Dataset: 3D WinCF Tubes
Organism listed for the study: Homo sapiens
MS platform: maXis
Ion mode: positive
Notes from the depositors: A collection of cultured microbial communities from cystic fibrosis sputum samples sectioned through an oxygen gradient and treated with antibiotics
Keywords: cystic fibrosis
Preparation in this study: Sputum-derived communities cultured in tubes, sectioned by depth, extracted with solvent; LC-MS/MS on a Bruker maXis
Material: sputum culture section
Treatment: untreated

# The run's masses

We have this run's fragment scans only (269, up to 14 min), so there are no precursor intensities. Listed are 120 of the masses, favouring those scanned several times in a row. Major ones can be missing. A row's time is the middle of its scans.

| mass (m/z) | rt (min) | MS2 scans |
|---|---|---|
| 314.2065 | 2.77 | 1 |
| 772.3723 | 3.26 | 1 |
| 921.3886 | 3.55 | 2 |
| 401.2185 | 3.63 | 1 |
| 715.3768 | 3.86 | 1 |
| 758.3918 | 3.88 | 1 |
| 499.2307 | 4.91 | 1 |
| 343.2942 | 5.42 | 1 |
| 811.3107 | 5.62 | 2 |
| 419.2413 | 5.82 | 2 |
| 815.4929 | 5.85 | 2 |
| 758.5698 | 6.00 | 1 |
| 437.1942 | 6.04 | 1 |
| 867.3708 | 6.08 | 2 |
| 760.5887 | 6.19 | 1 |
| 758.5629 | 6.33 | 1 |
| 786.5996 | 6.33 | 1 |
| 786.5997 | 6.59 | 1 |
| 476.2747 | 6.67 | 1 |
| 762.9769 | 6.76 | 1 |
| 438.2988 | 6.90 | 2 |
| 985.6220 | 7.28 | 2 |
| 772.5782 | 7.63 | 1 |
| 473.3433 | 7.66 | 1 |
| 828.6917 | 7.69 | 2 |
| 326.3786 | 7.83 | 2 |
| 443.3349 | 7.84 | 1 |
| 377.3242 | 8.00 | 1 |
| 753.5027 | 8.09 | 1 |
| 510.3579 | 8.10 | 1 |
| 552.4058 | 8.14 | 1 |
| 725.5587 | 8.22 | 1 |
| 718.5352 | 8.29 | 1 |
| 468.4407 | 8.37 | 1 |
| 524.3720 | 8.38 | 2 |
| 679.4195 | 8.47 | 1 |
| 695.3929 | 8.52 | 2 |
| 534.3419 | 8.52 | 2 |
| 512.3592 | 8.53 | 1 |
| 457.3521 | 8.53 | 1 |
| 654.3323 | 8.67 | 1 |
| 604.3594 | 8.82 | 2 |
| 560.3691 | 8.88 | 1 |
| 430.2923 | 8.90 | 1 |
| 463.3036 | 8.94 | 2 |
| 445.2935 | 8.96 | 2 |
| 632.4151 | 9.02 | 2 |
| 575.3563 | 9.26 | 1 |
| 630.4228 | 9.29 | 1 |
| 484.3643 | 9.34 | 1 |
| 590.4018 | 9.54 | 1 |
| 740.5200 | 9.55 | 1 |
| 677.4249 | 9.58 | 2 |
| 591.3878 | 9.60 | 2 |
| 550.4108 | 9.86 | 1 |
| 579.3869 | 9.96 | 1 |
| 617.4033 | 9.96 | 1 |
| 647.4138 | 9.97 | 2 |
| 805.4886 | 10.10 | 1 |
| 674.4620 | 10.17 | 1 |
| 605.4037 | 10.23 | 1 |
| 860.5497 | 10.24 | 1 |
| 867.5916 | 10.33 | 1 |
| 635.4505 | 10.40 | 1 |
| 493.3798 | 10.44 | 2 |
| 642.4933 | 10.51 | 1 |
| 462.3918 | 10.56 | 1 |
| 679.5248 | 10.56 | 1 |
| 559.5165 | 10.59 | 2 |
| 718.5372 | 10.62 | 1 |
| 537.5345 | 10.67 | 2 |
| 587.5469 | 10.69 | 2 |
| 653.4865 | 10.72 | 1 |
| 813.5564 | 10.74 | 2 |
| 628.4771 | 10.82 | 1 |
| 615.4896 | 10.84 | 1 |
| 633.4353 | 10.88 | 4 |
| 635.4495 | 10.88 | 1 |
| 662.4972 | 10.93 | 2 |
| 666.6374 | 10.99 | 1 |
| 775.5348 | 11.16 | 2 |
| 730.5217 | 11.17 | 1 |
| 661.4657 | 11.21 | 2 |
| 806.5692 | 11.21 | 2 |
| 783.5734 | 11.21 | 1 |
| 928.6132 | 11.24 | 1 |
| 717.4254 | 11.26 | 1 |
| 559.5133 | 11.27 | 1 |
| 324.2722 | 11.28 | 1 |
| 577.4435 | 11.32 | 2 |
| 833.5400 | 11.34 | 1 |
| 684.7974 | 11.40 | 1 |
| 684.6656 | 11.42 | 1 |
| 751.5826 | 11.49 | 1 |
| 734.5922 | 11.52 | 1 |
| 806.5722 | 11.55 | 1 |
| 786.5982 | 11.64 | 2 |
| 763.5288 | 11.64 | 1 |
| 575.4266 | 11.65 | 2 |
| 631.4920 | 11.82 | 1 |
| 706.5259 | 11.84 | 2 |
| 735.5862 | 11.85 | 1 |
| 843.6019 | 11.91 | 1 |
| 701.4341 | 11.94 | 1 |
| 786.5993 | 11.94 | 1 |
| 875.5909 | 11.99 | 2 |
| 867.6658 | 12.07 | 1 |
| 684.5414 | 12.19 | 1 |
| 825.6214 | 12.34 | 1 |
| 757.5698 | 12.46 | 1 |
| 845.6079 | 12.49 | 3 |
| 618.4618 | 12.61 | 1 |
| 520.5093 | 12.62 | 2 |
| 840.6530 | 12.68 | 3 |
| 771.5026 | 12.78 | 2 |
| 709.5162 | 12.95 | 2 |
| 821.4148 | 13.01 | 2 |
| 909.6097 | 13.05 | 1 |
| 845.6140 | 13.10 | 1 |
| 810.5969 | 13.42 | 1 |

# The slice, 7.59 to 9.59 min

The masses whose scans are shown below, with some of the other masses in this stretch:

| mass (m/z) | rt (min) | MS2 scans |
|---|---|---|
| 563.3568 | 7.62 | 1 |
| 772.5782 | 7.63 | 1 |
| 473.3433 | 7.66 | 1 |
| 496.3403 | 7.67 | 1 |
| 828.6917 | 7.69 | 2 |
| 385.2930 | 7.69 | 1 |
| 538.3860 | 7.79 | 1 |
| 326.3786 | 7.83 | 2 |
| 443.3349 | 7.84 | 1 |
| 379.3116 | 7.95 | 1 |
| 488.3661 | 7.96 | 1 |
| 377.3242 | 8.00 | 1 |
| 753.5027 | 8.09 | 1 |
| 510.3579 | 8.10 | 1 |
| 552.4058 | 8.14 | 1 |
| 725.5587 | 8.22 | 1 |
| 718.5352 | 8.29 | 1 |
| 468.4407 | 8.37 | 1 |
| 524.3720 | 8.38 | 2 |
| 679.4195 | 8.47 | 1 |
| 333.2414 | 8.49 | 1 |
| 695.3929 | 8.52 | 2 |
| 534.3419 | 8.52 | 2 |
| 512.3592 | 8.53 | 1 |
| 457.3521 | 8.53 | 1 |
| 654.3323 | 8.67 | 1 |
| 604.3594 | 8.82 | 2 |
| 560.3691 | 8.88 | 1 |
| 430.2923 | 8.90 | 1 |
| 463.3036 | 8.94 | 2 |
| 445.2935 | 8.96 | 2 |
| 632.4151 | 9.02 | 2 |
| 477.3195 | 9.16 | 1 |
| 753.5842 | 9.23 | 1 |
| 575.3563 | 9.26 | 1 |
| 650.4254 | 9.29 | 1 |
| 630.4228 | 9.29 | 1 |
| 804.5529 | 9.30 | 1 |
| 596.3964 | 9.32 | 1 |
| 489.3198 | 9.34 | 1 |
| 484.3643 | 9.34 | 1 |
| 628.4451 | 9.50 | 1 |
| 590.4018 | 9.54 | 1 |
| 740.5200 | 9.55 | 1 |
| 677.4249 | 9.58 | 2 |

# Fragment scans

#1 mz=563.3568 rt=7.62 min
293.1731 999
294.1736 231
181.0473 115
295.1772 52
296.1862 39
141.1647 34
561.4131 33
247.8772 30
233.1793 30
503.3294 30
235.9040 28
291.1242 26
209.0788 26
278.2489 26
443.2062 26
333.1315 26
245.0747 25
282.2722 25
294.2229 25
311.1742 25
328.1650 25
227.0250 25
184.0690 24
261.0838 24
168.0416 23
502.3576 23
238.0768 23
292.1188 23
Composition C30H52NaO8+; not identified further. This scan alone may not settle the call. Estimated probability 0.94.
Peak formulas, by exact mass:
181.0473: C7H10NaO4+

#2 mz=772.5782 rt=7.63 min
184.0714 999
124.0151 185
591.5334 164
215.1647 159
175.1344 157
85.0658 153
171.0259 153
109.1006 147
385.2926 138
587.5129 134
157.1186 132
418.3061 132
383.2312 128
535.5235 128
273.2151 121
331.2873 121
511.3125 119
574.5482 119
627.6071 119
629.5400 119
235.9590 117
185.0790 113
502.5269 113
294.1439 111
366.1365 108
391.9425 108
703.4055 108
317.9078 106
Low-mass fragments fit 109.1006 C8H13+, 85.0658 C5H9O+. No confident formula. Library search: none.

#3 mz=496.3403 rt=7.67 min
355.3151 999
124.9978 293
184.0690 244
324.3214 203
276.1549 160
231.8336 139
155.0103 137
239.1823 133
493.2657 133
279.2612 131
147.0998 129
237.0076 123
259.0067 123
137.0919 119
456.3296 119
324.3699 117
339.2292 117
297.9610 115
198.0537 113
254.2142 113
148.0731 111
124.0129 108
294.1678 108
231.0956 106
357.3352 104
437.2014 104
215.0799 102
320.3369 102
Tentative composition C24H51NO7P+. This scan alone may not settle the call.

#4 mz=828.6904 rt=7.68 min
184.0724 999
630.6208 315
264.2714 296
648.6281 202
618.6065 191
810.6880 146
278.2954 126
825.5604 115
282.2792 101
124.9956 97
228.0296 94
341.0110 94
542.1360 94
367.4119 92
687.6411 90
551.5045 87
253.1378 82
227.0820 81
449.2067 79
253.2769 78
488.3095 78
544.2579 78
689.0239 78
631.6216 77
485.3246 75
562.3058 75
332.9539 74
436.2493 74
Precursor loses C6H12O6 to 648.6281. No confident formula. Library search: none.

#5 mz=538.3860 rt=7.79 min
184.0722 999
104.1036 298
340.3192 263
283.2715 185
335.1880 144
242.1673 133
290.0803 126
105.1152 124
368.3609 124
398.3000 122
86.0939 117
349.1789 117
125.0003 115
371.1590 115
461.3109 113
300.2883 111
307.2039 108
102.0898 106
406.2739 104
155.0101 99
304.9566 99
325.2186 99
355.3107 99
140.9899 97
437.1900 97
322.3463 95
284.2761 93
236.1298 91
Tentative composition C27H57NO7P+. Estimated probability 0.78.
Peak formulas, by exact mass:
398.3000: C19H45NO5P+
340.3192: C21H42NO2+
322.3463: C22H44N+
307.2039: C15H32O4P+
300.2883: C18H38NO2+
155.0101: C3H8O5P+
125.0003: C2H6O4P+
102.0898: C5H12NO+

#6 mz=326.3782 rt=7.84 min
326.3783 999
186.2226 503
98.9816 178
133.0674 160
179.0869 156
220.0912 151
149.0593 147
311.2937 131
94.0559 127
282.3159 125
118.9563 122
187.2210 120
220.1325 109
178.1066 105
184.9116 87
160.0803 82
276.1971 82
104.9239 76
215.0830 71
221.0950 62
Tentative composition C22H48N+.

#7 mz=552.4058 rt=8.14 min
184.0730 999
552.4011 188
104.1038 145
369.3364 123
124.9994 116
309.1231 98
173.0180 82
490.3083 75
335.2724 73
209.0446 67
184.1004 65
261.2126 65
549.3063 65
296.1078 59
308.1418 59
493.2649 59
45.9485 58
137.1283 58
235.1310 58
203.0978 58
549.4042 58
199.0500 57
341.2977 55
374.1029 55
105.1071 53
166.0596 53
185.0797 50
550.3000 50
Ion C28H59NO7P+, likely [M+H]+ of C28H58NO7P; structure open. Estimated probability 0.73. Class: Glycerophospholipids.
Peak formulas, by exact mass:
552.4011: C28H59NO7P+ (precursor)
369.3364: C23H45O3+
335.2724: C18H40O3P+
235.1310: C14H19O3+
199.0500: C9H12O3P+
185.0797: C9H13O4+
124.9994: C2H6O4P+

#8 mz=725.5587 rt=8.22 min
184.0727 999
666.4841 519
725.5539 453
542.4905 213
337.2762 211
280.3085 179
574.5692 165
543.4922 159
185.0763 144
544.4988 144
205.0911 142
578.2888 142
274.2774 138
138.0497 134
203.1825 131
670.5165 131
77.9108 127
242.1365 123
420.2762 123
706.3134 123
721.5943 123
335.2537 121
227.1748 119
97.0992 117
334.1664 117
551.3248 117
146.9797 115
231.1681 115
Tentative composition C41H78N2O6P+.

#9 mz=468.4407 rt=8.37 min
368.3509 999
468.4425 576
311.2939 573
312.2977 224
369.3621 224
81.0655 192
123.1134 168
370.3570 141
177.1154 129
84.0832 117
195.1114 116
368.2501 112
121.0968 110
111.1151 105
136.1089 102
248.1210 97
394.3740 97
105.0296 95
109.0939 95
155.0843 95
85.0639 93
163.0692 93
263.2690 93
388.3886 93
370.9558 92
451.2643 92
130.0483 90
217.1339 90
Tentative composition C29H58NO3+. Estimated probability 0.84.
Peak formulas, by exact mass:
468.4425: C29H58NO3+ (precursor)
368.3509: C23H46NO2+
311.2939: C20H39O2+
130.0483: C5H8NO3+
111.1151: C8H15+
85.0639: C5H9O+
Structure candidates for C29H57NO3 [M+H]+, most likely first:
CCCCCCCCCCCCCCCCCC(=O)OCCN1C(C)(C)CC(O)CC1(C)C (0.13)
none of these (0.87)

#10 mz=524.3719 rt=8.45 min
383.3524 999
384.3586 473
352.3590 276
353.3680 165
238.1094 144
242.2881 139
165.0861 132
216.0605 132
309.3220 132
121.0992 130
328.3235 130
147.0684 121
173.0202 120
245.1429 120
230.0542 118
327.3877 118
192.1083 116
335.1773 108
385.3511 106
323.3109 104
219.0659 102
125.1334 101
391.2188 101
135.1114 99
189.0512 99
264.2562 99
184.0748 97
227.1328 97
Tentative composition C26H55NO7P+. Estimated probability 0.81. Class: Glycerophospholipids.
Peak formulas, by exact mass:
383.3524: C24H47O3+
352.3590: C23H46NO+
216.0605: C5H15NO6P+
189.0512: C4H14O6P+
173.0202: C3H10O6P+
125.1334: C9H17+

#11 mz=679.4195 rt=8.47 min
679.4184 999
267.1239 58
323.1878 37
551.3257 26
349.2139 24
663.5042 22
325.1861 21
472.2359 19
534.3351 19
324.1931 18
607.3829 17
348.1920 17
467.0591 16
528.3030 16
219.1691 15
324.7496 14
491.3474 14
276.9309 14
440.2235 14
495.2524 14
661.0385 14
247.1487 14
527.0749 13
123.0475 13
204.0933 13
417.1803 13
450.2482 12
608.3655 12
Tentative composition C39H60NaO8+. This ion alone may not settle the call.

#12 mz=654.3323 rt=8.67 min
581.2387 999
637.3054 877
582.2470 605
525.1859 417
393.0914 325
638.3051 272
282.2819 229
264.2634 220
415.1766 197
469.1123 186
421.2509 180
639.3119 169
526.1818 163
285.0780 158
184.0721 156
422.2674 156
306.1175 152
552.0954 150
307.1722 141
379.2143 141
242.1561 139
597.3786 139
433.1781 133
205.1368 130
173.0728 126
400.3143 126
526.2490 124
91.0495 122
Tentative composition C33H54NO8P2+. This spectrum alone may not be enough to confirm it. Estimated probability 0.66.
Peak formulas, by exact mass:
637.3054: C33H51O8P2+ (NH3 lost)
581.2387: C29H43O8P2+ (C4H11N lost)
526.2490: C26H42NO6P2+
469.1123: C21H27O8P2+
285.0780: C13H19O3P2+
Structure candidates for C33H50O8P2 [M+NH4]+, most likely first:
CC(C)(C)c1ccc(OP2(=O)OCC3(CO2)COP(=O)(Oc2ccc(C(C)(C)C)cc2C(C)(C)C)OC3)c(C(C)(C)C)c1 (0.34)
none of these (0.66)

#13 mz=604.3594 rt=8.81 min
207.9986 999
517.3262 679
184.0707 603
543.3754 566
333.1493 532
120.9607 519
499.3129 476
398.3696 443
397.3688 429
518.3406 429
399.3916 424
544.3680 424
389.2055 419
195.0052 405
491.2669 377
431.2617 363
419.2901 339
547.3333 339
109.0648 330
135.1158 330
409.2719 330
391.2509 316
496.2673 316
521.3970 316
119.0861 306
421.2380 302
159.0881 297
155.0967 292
Tentatively the lipid LPS 22:0 (C28H56NO9P, [M+Na]+). This ion alone may not settle the call. Estimated probability 0.62.
Peak formulas, by exact mass:
496.2673: C22H43NO9P+
397.3688: C25H49O3+
135.1158: C10H15+
119.0861: C9H11+
109.0648: C7H9O+

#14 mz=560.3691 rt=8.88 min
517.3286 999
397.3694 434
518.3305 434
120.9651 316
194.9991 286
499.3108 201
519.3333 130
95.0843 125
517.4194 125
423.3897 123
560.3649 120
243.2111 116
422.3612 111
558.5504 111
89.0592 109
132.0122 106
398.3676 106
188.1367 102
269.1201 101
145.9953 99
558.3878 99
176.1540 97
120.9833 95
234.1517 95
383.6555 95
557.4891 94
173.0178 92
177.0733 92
Tentatively the lipid LPE 22:0 (C27H56NO7P, [M+Na]+). Estimated probability 0.54.
Peak formulas, by exact mass:
560.3649: C27H56NNaO7P+ (precursor)
517.3286: C25H51NaO7P+ (C2H5N lost)
499.3108: C25H49NaO6P+ (C2H7NO lost)
397.3694: C25H49O3+
243.2111: C18H27+
95.0843: C7H11+

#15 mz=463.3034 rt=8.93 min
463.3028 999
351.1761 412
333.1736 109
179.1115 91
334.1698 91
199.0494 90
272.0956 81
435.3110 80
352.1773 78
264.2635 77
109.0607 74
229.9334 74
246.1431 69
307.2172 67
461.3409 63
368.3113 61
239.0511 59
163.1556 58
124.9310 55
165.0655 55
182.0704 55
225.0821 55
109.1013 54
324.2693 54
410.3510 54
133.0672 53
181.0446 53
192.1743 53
Tentative composition C26H40N4NaO2+. This ion alone may not settle the call.

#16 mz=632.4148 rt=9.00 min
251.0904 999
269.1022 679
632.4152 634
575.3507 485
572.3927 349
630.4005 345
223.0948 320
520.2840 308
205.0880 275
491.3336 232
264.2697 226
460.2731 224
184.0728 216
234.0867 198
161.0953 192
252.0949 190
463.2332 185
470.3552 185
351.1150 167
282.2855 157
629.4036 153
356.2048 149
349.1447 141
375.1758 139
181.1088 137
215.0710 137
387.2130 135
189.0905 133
Tentative composition C36H58NO8+. This scan alone may not settle the call. Estimated probability 0.70.
Peak formulas, by exact mass:
632.4152: C36H58NO8+ (precursor)
572.3927: C34H54NO6+ (C2H4O2 lost)
491.3336: C29H47O6+
463.2332: C25H35O8+
387.2130: C23H31O5+
375.1758: C21H27O6+
356.2048: C18H30NO6+
269.1022: C13H17O6+
264.2697: C18H34N+
251.0904: C13H15O5+
223.0948: C12H15O4+
215.0710: C13H11O3+
189.0905: C12H13O2+
161.0953: C11H13O+

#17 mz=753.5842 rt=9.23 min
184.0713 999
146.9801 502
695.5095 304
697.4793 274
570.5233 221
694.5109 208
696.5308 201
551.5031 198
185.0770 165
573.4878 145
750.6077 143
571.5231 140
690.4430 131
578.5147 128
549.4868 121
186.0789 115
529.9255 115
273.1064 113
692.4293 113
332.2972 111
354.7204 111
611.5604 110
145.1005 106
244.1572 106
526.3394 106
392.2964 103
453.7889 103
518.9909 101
Tentative composition C43H82N2O6P+. This scan alone may not settle the call. Estimated probability 0.54.
Peak formulas, by exact mass:
696.5308: C40H75NO6P+ (C3H7N lost)
695.5095: C39H72N2O6P+ (C4H10 lost)
694.5109: C40H73NO6P+ (C3H9N lost)
570.5233: C38H68NO2+
145.1005: C11H13+

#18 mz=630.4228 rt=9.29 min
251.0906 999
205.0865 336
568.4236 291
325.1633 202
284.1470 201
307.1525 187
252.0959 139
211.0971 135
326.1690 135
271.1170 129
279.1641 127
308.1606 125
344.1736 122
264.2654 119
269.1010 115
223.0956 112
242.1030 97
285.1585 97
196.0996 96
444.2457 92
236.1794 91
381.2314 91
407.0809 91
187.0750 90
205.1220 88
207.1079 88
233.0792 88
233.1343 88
Tentative composition C33H60NO10+. This scan alone may not settle the call. Estimated probability 0.74.
Peak formulas, by exact mass:
568.4236: C32H58NO7+ (CH2O3 lost)
325.1633: C17H25O6+
307.1525: C17H23O5+
284.1470: C14H22NO5+
271.1170: C13H19O6+
269.1010: C13H17O6+
264.2654: C18H34N+
251.0906: C13H15O5+
242.1030: C11H16NO5+
233.0792: C13H13O4+
223.0956: C12H15O4+
211.0971: C11H15O4+
205.1220: C13H17O2+
205.0865: C12H13O3+
187.0750: C12H11O2+

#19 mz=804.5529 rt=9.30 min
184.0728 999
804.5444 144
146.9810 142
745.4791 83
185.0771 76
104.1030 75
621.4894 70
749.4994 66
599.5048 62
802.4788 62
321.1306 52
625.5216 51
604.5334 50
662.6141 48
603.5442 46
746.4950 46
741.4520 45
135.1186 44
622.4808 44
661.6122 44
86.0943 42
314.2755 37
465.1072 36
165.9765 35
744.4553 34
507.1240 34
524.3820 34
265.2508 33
Ion C46H79NO8P+, likely [M+H]+ of C46H78NO8P; structure open. Estimated probability 0.77. Class: Glycerophospholipids.
Peak formulas, by exact mass:
804.5444: C46H79NO8P+ (precursor)
745.4791: C43H70O8P+ (C3H9N lost)
625.5216: C41H69O4+
621.4894: C41H65O4+

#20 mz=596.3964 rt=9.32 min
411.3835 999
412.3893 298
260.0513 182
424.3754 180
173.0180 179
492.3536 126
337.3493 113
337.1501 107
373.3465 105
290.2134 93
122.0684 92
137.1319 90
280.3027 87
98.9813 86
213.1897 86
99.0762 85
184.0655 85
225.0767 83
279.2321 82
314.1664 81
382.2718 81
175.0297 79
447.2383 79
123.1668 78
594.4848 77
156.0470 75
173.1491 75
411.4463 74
Probably LPS 23:0, C29H58NO9P, as [M+H]+. This scan alone may not settle the call. Estimated probability 0.73.
Peak formulas, by exact mass:
424.3754: C26H50NO3+
411.3835: C26H51O3+
382.2718: C18H41NO5P+
373.3465: C26H45O+
279.2321: C18H31O2+
260.0513: C6H15NO8P+
225.0767: C11H13O5+
137.1319: C10H17+

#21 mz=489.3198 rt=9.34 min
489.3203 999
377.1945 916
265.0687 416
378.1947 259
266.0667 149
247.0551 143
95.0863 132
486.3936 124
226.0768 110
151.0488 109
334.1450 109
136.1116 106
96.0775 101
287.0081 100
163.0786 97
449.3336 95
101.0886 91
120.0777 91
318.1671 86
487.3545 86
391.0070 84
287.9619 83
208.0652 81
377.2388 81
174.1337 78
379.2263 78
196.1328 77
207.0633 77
Tentative composition C27H46NaO6+. This ion alone may not settle the call.

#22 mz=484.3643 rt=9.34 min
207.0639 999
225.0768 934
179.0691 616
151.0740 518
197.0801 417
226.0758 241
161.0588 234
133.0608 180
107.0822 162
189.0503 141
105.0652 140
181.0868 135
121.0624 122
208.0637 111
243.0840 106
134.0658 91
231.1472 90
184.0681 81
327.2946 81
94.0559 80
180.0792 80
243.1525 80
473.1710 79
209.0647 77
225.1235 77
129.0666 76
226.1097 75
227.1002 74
Ion C27H50NO6+, likely [M+NH4]+ of C27H46O6; structure open. Estimated probability 0.89.
Peak formulas, by exact mass:
243.0840: C11H15O6+
225.0768: C11H13O5+
207.0639: C11H11O4+
197.0801: C10H13O4+
181.0868: C10H13O3+
180.0792: C13H10N+
179.0691: C10H11O3+
161.0588: C10H9O2+
151.0740: C9H11O2+

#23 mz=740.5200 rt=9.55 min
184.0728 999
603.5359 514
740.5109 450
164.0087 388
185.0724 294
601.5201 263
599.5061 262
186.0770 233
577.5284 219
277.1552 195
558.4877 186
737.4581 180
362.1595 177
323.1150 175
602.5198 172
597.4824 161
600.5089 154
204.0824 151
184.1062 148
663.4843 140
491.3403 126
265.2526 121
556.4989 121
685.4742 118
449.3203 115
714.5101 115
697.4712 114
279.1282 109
Tentative composition C41H75NO8P+. Estimated probability 0.74. Class: Glycerophospholipids.
Peak formulas, by exact mass:
714.5101: C39H73NO8P+ (C2H2 lost)
685.4742: C38H70O8P+ (C3H5N lost)
603.5359: C39H71O4+
601.5201: C39H69O4+
600.5089: C35H71NO4P+
599.5061: C39H67O4+
558.4877: C36H64NO3+
449.3203: C27H46O3P+
277.1552: C13H26O4P+
265.2526: C18H33O+
164.0087: C4H7NO4P+

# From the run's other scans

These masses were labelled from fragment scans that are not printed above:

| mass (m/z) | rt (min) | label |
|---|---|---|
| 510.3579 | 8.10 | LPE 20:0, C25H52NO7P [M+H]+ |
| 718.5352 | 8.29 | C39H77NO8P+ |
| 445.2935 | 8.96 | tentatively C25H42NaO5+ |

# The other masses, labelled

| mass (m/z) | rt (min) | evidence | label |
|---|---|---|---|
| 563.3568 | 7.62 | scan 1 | probably C30H52NaO8+ |
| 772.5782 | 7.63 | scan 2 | unknown |
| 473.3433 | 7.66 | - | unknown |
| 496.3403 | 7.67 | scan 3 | tentatively C24H51NO7P+ |
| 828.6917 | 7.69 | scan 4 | unknown |
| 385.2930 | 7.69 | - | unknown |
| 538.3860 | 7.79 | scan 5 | tentatively C27H57NO7P+ |
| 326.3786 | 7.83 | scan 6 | tentatively C22H48N+ |
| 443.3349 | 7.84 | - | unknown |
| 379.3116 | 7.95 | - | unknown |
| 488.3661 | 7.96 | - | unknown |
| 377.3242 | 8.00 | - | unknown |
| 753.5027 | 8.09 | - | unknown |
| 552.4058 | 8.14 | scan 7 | probably C28H58NO7P [M+H]+ |
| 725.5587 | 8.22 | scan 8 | tentatively C41H78N2O6P+ |
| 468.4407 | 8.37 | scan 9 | tentatively C29H58NO3+ |
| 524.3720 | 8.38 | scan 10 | tentatively C26H55NO7P+ |
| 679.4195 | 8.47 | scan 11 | tentatively C39H60NaO8+ |
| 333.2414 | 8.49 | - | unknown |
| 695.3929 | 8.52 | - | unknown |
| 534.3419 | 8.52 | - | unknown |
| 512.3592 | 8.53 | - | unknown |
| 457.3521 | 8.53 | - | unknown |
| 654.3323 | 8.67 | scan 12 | tentatively C33H54NO8P2+ |
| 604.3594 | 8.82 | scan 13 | tentatively LPS 22:0, C28H56NO9P [M+Na]+ |
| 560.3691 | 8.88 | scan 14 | tentatively LPE 22:0, C27H56NO7P [M+Na]+ |
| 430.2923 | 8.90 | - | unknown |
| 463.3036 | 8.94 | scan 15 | tentatively C26H40N4NaO2+ |
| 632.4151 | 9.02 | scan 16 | tentatively C36H58NO8+ |
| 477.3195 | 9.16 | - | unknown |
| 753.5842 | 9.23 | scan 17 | tentatively C43H82N2O6P+ |
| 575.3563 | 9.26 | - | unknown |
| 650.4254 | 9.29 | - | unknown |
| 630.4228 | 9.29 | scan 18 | tentatively C33H60NO10+ |
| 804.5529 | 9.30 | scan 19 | probably C46H78NO8P [M+H]+ |
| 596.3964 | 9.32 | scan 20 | likely LPS 23:0, C29H58NO9P [M+H]+ |
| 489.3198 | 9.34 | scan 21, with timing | probably [M+Na]+ of the molecule that gives 484.3643 (C27H46O6) |
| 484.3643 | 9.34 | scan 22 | probably C27H46O6 [M+NH4]+ |
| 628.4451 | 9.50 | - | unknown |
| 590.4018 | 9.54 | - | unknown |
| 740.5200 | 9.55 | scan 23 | tentatively C41H75NO8P+ |
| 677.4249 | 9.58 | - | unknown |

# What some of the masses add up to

- At 9.34 min, 2 masses probably come from one molecule, C27H46O6: 484.3643 [M+NH4]+ and 489.3198 [M+Na]+.